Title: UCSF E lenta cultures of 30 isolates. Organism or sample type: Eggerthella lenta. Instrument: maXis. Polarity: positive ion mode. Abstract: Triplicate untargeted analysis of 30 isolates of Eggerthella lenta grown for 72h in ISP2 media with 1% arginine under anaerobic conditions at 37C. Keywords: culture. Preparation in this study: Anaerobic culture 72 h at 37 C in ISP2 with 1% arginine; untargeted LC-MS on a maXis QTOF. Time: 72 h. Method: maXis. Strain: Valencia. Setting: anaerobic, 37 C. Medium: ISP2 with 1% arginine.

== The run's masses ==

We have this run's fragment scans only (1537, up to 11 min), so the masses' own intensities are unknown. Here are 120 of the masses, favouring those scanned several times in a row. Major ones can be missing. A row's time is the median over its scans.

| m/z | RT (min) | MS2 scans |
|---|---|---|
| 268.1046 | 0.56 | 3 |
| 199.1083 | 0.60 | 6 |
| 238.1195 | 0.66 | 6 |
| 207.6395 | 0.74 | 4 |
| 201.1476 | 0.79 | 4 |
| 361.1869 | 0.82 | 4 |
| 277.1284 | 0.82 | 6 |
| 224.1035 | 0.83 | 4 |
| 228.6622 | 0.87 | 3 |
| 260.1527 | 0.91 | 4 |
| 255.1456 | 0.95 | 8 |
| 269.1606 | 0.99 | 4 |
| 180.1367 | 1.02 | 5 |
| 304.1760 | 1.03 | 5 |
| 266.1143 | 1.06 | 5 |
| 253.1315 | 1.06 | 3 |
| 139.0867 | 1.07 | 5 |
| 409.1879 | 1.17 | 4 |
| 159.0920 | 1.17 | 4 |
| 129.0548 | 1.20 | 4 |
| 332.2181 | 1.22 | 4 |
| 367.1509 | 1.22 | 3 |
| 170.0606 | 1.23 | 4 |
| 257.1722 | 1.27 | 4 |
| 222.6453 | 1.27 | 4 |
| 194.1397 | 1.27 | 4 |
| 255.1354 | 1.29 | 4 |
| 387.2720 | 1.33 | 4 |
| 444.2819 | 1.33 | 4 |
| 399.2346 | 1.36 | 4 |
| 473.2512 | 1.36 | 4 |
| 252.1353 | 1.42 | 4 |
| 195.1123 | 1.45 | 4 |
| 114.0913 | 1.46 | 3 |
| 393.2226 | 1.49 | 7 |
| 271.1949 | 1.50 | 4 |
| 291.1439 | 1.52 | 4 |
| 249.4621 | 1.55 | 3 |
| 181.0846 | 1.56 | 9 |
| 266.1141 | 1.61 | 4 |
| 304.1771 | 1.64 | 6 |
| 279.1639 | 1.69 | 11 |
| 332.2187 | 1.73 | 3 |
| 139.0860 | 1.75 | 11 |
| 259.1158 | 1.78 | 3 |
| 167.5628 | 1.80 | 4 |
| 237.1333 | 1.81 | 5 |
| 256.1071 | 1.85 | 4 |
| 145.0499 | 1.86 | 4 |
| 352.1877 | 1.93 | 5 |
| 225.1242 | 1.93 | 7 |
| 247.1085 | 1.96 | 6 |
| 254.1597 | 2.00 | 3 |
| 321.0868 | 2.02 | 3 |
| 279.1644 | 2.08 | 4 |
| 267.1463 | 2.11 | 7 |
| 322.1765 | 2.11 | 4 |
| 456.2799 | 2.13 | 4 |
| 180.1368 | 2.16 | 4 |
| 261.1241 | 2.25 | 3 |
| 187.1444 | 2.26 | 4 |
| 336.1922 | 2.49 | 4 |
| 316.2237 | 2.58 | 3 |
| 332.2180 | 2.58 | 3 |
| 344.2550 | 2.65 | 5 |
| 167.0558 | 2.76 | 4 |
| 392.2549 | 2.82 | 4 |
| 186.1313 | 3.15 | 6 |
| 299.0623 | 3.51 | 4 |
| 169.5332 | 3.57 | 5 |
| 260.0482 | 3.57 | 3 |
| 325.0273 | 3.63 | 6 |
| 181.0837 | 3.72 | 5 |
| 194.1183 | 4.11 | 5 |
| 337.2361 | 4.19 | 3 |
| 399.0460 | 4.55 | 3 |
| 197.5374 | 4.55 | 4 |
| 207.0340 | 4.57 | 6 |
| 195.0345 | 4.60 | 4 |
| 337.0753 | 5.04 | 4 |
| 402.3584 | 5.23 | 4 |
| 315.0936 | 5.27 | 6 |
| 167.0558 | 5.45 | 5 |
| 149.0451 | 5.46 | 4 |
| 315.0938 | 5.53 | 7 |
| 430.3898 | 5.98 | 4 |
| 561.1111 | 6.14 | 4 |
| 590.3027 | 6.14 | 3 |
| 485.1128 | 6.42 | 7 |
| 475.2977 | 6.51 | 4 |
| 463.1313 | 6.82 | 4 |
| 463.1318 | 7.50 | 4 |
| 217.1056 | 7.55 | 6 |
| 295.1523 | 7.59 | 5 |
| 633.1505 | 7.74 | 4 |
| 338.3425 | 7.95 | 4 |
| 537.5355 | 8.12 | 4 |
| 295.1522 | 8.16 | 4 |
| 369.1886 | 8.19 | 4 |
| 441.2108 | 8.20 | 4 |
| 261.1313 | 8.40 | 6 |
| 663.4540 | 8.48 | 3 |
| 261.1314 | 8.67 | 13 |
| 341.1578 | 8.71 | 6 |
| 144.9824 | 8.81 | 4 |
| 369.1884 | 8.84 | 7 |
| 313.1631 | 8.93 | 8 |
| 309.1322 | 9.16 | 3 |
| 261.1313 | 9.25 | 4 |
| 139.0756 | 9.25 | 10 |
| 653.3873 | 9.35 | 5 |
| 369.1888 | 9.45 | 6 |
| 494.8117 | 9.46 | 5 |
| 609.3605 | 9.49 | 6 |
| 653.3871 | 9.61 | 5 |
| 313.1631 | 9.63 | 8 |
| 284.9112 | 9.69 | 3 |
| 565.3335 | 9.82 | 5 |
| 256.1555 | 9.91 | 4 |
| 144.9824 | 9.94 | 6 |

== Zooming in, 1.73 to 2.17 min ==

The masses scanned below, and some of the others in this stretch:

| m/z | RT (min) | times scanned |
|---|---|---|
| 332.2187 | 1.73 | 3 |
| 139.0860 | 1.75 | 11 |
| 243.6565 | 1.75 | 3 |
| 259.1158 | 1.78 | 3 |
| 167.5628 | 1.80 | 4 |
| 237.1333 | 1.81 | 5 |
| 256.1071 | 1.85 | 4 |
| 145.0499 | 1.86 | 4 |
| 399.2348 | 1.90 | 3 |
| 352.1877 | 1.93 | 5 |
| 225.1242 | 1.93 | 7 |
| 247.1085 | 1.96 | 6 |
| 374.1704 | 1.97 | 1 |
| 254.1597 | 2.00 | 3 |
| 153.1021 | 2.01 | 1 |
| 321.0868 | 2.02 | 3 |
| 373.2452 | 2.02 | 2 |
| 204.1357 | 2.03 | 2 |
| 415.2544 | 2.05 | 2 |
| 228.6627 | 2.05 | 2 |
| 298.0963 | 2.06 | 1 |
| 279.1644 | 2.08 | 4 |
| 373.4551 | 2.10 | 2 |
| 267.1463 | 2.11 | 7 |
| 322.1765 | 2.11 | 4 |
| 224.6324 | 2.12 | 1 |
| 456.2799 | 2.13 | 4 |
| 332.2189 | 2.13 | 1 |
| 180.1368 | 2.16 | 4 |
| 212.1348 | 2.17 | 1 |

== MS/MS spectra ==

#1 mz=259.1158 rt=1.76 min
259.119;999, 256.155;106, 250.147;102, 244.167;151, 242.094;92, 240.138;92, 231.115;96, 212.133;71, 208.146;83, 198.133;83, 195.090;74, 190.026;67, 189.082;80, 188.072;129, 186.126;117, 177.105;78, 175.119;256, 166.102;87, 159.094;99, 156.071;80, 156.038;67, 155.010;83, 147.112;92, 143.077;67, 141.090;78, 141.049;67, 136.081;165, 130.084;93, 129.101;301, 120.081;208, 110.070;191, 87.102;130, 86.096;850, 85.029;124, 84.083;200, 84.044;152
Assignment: Small ions: 147.112 C6H15N2O2+, 120.081 C8H10N+, 86.096 C5H12N+. Possible markers: 120.081 (phenylalanine immonium), 86.096 (leucine or isoleucine immonium).

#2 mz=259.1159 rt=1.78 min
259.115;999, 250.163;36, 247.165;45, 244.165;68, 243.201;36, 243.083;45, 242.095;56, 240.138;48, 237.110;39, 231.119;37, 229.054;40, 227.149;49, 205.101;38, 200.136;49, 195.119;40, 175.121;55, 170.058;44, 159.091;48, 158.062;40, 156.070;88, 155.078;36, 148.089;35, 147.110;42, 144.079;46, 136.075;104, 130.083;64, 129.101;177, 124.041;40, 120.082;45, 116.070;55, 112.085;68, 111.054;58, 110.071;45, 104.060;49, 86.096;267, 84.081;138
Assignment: Small ions: 116.070 C5H10NO2+, 110.071 C5H8N3+, 86.096 C5H12N+, 84.081 C5H10N+. Possible markers: 110.071 (histidine immonium), 86.096 (leucine or isoleucine immonium), 84.081 (lysine or pipecolate immonium).

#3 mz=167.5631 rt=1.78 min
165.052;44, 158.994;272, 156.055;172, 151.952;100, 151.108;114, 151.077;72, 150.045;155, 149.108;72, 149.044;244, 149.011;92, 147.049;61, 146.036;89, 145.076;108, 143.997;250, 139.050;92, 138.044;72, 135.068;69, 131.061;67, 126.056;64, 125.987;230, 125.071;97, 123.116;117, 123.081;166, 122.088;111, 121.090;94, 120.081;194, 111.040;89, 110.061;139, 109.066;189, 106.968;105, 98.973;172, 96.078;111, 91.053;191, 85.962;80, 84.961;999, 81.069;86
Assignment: Unknown.

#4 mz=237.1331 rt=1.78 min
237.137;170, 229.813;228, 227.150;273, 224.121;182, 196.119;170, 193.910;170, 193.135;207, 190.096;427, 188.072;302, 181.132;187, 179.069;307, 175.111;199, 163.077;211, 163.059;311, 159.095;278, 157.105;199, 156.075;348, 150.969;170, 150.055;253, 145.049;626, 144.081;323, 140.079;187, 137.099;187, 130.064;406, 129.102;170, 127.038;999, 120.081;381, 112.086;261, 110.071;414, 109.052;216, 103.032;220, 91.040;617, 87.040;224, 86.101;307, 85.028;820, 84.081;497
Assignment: Small ions: 120.081 C8H10N+, 110.071 C5H8N3+, 91.040 C3H7O3+, 84.081 C5H10N+. Possible markers: 120.081 (phenylalanine immonium), 110.071 (histidine immonium), 84.081 (lysine or pipecolate immonium).

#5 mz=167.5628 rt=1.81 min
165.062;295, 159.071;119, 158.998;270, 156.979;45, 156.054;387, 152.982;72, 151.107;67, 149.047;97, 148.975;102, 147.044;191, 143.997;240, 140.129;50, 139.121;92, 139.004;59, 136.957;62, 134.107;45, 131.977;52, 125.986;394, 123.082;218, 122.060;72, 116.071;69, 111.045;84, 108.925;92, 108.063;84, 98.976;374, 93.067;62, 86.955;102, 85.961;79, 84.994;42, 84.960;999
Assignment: Unknown.

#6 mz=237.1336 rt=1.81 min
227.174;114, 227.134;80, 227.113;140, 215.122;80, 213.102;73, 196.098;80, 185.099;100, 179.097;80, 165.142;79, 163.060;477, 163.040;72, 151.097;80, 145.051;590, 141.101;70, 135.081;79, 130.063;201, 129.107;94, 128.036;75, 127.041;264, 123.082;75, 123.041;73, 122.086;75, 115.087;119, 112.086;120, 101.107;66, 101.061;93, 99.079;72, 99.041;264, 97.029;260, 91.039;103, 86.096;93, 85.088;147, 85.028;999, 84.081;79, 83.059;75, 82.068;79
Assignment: Ion formula probably C10H21O6+. Confidence 0.81.
Structure candidates for C10H20O6 [M+H]+, most likely first: 0.13 Butyl-a-glucopyranoside, CCCCOC1OC(CO)C(O)C(O)C1O; 0.11 2-(hydroxymethyl)-6-(2-methylpropoxy)oxane-3,4,5-triol, CC(C)COC1OC(CO)C(O)C(O)C1O; 0.06 2-butan-2-yloxy-6-(hydroxymethyl)oxane-3,4,5-triol, CCC(C)OC1OC(CO)C(O)C(O)C1O; 0.03 CC(C)(C)OC1OC(CO)C(O)C(O)C1O (in silico); 0.67 something else
Peak assignments: 85.028 C4H5O2+; 91.039 C3H7O3+; 97.029 C5H5O2+; 135.081 C9H11O+; 151.097 C6H15O4+ (loss of C4H6O2); 163.060 C6H11O5+ (loss of C4H10O)

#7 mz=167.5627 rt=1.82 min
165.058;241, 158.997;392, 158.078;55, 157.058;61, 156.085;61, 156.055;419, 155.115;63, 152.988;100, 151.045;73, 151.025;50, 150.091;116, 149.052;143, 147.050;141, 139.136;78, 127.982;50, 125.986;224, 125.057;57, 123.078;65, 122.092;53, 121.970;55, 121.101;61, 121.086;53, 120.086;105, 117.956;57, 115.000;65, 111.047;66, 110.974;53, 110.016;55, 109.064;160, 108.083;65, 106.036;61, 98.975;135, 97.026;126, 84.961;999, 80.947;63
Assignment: Unassigned.

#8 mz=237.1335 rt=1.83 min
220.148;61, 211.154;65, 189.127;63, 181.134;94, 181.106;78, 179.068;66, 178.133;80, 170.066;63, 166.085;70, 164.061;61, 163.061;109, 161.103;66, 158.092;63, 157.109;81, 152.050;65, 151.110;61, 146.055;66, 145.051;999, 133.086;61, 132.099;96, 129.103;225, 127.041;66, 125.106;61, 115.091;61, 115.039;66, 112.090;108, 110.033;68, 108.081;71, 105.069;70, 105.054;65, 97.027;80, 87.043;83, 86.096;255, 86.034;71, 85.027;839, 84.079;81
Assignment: Small ions: 129.103 C6H13N2O+, 108.081 C7H10N+, 105.054 C4H9O3+, 86.096 C5H12N+. Possible markers: 86.096 (leucine or isoleucine immonium).

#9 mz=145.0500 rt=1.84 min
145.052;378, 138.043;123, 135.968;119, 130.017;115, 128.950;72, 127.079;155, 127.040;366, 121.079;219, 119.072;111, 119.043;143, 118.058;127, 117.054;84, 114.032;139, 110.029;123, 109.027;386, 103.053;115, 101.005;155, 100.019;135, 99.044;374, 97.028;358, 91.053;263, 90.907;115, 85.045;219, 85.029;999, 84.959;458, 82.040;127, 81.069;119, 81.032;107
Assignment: The ion is C6H9O4+.

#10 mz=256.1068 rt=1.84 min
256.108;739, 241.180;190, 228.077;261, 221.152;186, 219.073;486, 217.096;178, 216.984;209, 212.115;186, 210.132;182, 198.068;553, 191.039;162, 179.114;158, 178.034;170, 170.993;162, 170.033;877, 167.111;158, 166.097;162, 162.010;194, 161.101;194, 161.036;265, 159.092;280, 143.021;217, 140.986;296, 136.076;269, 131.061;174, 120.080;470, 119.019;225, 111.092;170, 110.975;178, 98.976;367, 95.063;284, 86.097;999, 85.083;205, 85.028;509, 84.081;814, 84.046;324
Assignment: Ion formula probably C14H14N3O2+. Possibly formed in the source.

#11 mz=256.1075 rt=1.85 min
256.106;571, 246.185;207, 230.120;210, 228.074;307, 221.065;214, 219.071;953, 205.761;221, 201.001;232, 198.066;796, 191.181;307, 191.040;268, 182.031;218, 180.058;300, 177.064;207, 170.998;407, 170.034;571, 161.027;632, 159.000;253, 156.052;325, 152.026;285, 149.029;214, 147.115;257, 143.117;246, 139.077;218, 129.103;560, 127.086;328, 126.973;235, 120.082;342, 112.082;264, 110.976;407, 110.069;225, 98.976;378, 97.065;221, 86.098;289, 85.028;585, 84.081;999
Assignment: Small ions: 129.103 C6H13N2O+, 97.065 C6H9O+, 86.098 C5H12N+, 85.028 C4H5O2+, 84.081 C5H10N+. Possible markers: 86.098 (leucine or isoleucine immonium), 84.081 (lysine or pipecolate immonium).

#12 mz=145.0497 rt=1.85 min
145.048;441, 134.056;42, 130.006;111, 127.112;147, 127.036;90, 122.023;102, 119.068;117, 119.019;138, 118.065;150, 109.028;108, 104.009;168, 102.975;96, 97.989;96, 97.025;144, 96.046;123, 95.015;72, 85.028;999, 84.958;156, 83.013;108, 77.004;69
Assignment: The ion is C6H9O4+.

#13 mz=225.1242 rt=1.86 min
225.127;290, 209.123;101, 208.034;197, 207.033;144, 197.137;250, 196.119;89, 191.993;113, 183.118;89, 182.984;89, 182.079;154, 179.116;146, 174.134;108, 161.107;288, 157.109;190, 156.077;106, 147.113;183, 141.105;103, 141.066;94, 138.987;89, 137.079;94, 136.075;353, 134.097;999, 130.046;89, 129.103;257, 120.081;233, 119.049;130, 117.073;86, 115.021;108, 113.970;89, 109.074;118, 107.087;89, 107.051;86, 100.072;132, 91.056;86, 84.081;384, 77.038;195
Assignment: Ion formula probably C11H17N2O3+. Confidence 0.88.
Peak assignments: 77.038 C6H5+; 84.081 C5H10N+; 107.087 C8H11+; 119.049 C8H7O+; 120.081 C8H10N+; 129.103 C6H13N2O+ (loss of C5H4O2); 134.097 C9H12N+ (loss of C2H5NO3); 136.075 C8H10NO+ (loss of C3H7NO2); 141.066 C6H9N2O2+ (loss of C5H8O)

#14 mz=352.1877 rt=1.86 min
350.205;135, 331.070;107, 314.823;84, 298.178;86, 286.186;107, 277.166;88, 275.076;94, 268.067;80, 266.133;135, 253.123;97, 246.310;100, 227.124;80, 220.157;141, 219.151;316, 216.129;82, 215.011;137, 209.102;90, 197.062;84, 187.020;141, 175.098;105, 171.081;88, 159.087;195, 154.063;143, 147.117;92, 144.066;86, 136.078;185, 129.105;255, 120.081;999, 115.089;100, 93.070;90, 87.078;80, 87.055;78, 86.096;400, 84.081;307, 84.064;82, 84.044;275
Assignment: Ion formula probably C17H26N3O5+. Confidence 0.68.
Structure candidates for C17H25N3O5 [M+H]+, most likely first: 0.13 Phe-Ser-Val, CC(C)C(NC(=O)C(CO)NC(=O)C(N)Cc1ccccc1)C(=O)O; 0.09 Val-Phe-Ser, CC(C)C(N)C(=O)NC(Cc1ccccc1)C(=O)NC(CO)C(=O)O; 0.78 something else
Peak assignments: 84.044 C4H6NO+; 84.081 C5H10N+; 86.096 C5H12N+; 87.055 C3H7N2O+; 93.070 C7H9+; 120.081 C8H10N+; 144.066 C6H10NO3+; 147.117 C11H15+; 154.063 C8H10O3+•; 171.081 C12H11O+; 219.151 C13H19N2O+; 220.157 C13H20N2O+•

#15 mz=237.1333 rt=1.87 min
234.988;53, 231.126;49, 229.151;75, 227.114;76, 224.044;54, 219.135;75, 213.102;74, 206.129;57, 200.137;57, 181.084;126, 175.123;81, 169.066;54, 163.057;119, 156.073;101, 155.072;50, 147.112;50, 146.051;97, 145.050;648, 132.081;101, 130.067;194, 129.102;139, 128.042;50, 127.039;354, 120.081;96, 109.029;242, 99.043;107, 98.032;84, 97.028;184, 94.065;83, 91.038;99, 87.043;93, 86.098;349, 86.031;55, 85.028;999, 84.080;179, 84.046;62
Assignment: Small ions: 147.112 C6H15N2O2+, 132.081 C9H10N+, 120.081 C8H10N+, 94.065 C6H8N+, 91.038 C3H7O3+, 84.080 C5H10N+, 84.046 C4H6NO+. Possible markers: 84.080 (lysine or pipecolate immonium).

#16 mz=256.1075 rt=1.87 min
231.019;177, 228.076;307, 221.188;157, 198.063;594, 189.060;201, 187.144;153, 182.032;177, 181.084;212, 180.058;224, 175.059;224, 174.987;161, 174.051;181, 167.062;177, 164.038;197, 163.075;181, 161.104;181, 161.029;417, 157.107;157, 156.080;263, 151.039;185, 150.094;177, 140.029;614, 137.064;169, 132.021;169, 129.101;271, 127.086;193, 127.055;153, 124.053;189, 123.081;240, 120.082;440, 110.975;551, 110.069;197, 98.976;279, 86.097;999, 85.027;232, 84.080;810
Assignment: Ion formula probably C14H14N3O2+. Possibly formed in the source.

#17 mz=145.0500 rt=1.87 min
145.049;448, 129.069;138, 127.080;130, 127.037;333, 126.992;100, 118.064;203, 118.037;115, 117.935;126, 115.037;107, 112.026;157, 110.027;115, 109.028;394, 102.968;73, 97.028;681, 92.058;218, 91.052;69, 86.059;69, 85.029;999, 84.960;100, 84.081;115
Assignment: Precursor loses 2 H2O to 109.028, C2H4O2 to 85.029. Small ions: 85.029 C4H5O2+.

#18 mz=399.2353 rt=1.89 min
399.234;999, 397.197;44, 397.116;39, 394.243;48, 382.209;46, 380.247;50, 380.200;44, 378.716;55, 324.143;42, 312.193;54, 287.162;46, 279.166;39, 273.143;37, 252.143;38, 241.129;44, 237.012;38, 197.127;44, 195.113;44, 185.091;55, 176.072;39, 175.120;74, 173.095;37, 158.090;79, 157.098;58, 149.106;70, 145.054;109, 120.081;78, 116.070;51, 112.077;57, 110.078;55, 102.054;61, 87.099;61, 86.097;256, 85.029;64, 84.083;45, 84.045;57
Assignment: C17H31N6O5+; most likely C17H30N6O5 as [M+H]+. No structure assigned. A better scan would help confirm this. Confidence 0.83.
Structure candidates for C17H30N6O5 [M+H]+, most likely first: 0.21 CC(C)CC(NC(=O)C1CCC(=O)N1)C(=O)NC(CCCN=C(N)N)C(=O)O; 0.12 Pyroglutamylisoleucylarginine, CCC(C)C(NC(=O)C1CCC(=O)N1)C(=O)NC(CCCN=C(N)N)C(=O)O; 0.67 something else
Peak assignments: 84.045 C4H6NO+; 85.029 C4H5O2+; 86.097 C5H12N+; 112.077 C6H10NO+; 116.070 C5H10NO2+; 120.081 C8H10N+; 157.098 C7H13N2O2+; 173.095 C10H11N3+•; 175.120 C6H15N4O2+; 176.072 C10H10NO2+; 185.091 C6H11N5O2+•; 195.113 C10H15N2O2+; 197.127 C8H15N5O+•; 241.129 C10H17N4O3+; 273.143 C10H19N5O4+•; 279.166 C10H23N4O5+; 312.193 C15H26N3O4+ (loss of C2H5N3O); 324.143 C14H20N4O5+•; 382.209 C17H28N5O5+ (loss of NH3); 399.234 C17H31N6O5+ (precursor)

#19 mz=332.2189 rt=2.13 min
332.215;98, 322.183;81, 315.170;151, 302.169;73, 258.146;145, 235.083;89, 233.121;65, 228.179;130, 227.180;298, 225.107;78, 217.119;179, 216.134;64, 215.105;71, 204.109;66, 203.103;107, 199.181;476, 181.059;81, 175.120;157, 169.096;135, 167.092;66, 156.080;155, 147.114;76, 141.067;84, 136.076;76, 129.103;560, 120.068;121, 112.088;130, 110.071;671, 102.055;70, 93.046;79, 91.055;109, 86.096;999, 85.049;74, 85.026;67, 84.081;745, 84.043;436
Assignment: Ion formula probably C15H30N3O5+. Confidence 0.57.
Structure candidates for C15H29N3O5 [M+H]+, most likely first: 0.20 Ile-Ile-Ser, CCC(C)C(N)C(=O)NC(C(=O)NC(CO)C(=O)O)C(C)CC; 0.12 Ile-Leu-Ser, CCC(C)C(N)C(=O)NC(CC(C)C)C(=O)NC(CO)C(=O)O; 0.07 Leu-Leu-Ser, CC(C)CC(N)C(=O)NC(CC(C)C)C(=O)NC(CO)C(=O)O; 0.06 Leu-Ile-Ser, CCC(C)C(NC(=O)C(N)CC(C)C)C(=O)NC(CO)C(=O)O; 0.55 something else
Peak assignments: 84.081 C5H10N+; 86.096 C5H12N+; 102.055 C4H8NO2+; 110.071 C5H8N3+; 120.068 C7H8N2+•; 129.103 C6H13N2O+; 136.076 C8H10NO+; 141.067 C6H9N2O2+; 156.080 C11H10N+; 167.092 C6H15O5+; 199.181 C11H23N2O+; 203.103 C8H15N2O4+; 216.134 C9H18N3O3+; 217.119 C9H17N2O4+; 258.146 C11H20N3O4+ (loss of C4H10O)

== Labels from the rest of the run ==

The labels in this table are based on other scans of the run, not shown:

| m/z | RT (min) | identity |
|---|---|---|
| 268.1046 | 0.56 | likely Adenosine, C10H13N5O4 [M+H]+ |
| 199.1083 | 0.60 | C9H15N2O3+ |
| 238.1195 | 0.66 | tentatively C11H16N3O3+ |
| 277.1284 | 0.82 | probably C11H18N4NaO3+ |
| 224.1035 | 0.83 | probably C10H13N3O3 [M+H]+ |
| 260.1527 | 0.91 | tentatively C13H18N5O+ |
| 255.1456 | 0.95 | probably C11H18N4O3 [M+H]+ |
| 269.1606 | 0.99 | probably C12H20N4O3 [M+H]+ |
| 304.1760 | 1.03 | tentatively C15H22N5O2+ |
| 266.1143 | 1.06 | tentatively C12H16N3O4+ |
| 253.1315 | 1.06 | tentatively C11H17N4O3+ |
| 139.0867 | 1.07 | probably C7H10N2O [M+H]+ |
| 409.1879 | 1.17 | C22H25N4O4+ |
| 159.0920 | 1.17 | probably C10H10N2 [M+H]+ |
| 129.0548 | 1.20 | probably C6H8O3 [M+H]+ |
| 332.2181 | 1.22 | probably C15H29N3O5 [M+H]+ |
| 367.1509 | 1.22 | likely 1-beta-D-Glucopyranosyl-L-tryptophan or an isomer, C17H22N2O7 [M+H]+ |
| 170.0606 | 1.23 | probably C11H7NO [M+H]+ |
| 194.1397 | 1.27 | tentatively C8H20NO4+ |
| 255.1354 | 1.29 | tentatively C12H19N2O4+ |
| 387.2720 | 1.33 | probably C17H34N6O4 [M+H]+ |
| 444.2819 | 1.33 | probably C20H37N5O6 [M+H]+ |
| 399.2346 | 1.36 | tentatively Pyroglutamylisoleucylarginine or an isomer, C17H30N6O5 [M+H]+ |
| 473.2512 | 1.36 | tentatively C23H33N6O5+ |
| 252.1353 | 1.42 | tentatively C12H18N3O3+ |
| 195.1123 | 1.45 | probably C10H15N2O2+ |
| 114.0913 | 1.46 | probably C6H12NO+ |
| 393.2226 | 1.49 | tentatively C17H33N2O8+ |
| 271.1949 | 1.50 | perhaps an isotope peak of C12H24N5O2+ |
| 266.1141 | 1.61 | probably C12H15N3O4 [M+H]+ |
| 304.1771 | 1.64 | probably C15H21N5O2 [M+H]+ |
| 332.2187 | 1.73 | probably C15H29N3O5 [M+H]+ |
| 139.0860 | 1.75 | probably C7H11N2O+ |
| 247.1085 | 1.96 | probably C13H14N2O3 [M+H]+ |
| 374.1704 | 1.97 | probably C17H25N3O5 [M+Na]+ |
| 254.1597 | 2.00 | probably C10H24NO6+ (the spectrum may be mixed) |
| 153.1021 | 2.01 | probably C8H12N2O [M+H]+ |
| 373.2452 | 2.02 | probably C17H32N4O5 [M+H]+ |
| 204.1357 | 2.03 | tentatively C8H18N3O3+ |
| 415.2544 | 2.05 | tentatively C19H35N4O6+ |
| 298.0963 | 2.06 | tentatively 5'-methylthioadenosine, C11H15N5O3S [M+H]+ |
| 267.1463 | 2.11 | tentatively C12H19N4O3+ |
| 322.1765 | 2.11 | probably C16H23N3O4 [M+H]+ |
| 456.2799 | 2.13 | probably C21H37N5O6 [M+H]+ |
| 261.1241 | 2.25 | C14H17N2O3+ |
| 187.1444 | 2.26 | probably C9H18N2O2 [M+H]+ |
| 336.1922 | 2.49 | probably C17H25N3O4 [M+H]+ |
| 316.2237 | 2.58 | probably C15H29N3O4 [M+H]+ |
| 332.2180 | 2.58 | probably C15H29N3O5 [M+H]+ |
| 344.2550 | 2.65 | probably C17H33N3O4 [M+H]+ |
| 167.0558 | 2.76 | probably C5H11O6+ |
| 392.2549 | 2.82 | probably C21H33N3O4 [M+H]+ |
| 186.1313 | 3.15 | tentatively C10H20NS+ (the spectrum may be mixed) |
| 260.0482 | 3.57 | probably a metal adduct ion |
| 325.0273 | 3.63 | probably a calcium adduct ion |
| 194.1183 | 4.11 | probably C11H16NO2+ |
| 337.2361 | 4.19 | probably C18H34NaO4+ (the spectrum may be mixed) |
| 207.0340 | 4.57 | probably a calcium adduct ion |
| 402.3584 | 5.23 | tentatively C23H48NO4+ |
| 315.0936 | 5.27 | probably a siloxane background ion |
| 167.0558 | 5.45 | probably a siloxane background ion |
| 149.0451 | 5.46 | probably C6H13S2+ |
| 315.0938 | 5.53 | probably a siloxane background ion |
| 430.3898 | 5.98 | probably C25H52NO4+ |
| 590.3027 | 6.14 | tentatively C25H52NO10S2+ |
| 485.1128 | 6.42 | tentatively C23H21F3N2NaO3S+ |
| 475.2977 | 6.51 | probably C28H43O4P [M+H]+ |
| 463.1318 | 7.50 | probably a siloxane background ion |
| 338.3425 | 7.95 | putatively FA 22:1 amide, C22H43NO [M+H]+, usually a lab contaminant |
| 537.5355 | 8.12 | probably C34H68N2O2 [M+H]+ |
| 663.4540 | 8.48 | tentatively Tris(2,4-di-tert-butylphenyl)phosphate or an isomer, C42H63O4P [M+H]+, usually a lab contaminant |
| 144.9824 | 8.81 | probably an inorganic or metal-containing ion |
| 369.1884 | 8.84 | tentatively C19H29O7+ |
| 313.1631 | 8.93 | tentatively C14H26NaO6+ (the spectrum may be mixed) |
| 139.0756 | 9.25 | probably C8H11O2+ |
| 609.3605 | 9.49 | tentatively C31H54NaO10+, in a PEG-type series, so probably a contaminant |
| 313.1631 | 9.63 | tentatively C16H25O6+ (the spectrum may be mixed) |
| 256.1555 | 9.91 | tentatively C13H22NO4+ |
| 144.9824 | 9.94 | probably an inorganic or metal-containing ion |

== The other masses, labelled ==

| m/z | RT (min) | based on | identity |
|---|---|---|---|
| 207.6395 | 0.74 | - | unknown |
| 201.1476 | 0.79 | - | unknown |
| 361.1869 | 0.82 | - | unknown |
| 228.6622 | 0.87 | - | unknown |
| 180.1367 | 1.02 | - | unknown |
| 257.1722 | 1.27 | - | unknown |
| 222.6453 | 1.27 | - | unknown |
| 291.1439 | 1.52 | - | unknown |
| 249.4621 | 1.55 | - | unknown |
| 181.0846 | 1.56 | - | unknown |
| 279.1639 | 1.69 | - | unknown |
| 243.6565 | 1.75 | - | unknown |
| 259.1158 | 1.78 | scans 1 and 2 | unknown |
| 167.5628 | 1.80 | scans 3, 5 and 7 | unknown |
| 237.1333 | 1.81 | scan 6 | tentatively C10H21O6+ |
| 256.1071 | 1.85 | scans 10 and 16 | tentatively C14H14N3O2+ |
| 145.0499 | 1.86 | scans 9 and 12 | probably C6H9O4+ |
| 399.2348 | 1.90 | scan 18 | probably C17H30N6O5 [M+H]+ |
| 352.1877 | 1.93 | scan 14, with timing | probably [M+H]+ of the molecule that gives 374.1704 (C17H25N3O5) |
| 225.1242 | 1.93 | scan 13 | tentatively C11H17N2O3+ |
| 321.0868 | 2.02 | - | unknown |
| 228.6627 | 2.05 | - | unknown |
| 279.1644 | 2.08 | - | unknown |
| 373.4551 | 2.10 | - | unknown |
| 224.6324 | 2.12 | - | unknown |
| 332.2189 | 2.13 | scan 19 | tentatively C15H30N3O5+ |
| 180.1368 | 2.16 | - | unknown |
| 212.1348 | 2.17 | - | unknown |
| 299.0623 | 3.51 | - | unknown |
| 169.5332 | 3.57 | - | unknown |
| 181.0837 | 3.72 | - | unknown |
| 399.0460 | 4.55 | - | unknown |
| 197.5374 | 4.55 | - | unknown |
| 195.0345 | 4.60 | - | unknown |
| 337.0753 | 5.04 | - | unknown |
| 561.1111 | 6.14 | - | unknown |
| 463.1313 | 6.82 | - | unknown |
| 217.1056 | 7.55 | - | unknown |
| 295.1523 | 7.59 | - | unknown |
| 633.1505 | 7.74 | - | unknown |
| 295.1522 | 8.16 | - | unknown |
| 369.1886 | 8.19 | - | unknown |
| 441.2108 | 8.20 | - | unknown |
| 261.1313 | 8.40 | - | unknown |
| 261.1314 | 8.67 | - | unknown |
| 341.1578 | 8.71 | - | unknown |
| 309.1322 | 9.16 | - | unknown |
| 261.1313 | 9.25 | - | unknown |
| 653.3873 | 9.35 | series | probably a PEG-type polymer or detergent, in a series 44.026 Da apart in neutral mass |
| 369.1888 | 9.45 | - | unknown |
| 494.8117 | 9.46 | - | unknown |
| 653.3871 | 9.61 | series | probably a PEG-type polymer or detergent, in a series 44.026 Da apart in neutral mass |
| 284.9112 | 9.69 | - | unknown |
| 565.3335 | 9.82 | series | probably a PEG-type polymer or detergent, in a series 44.026 Da apart in neutral mass |

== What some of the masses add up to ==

- At 1.97 min, 2 masses probably come from one molecule, C17H25N3O5: 374.1704 [M+Na]+ and 352.1877 [M+H]+.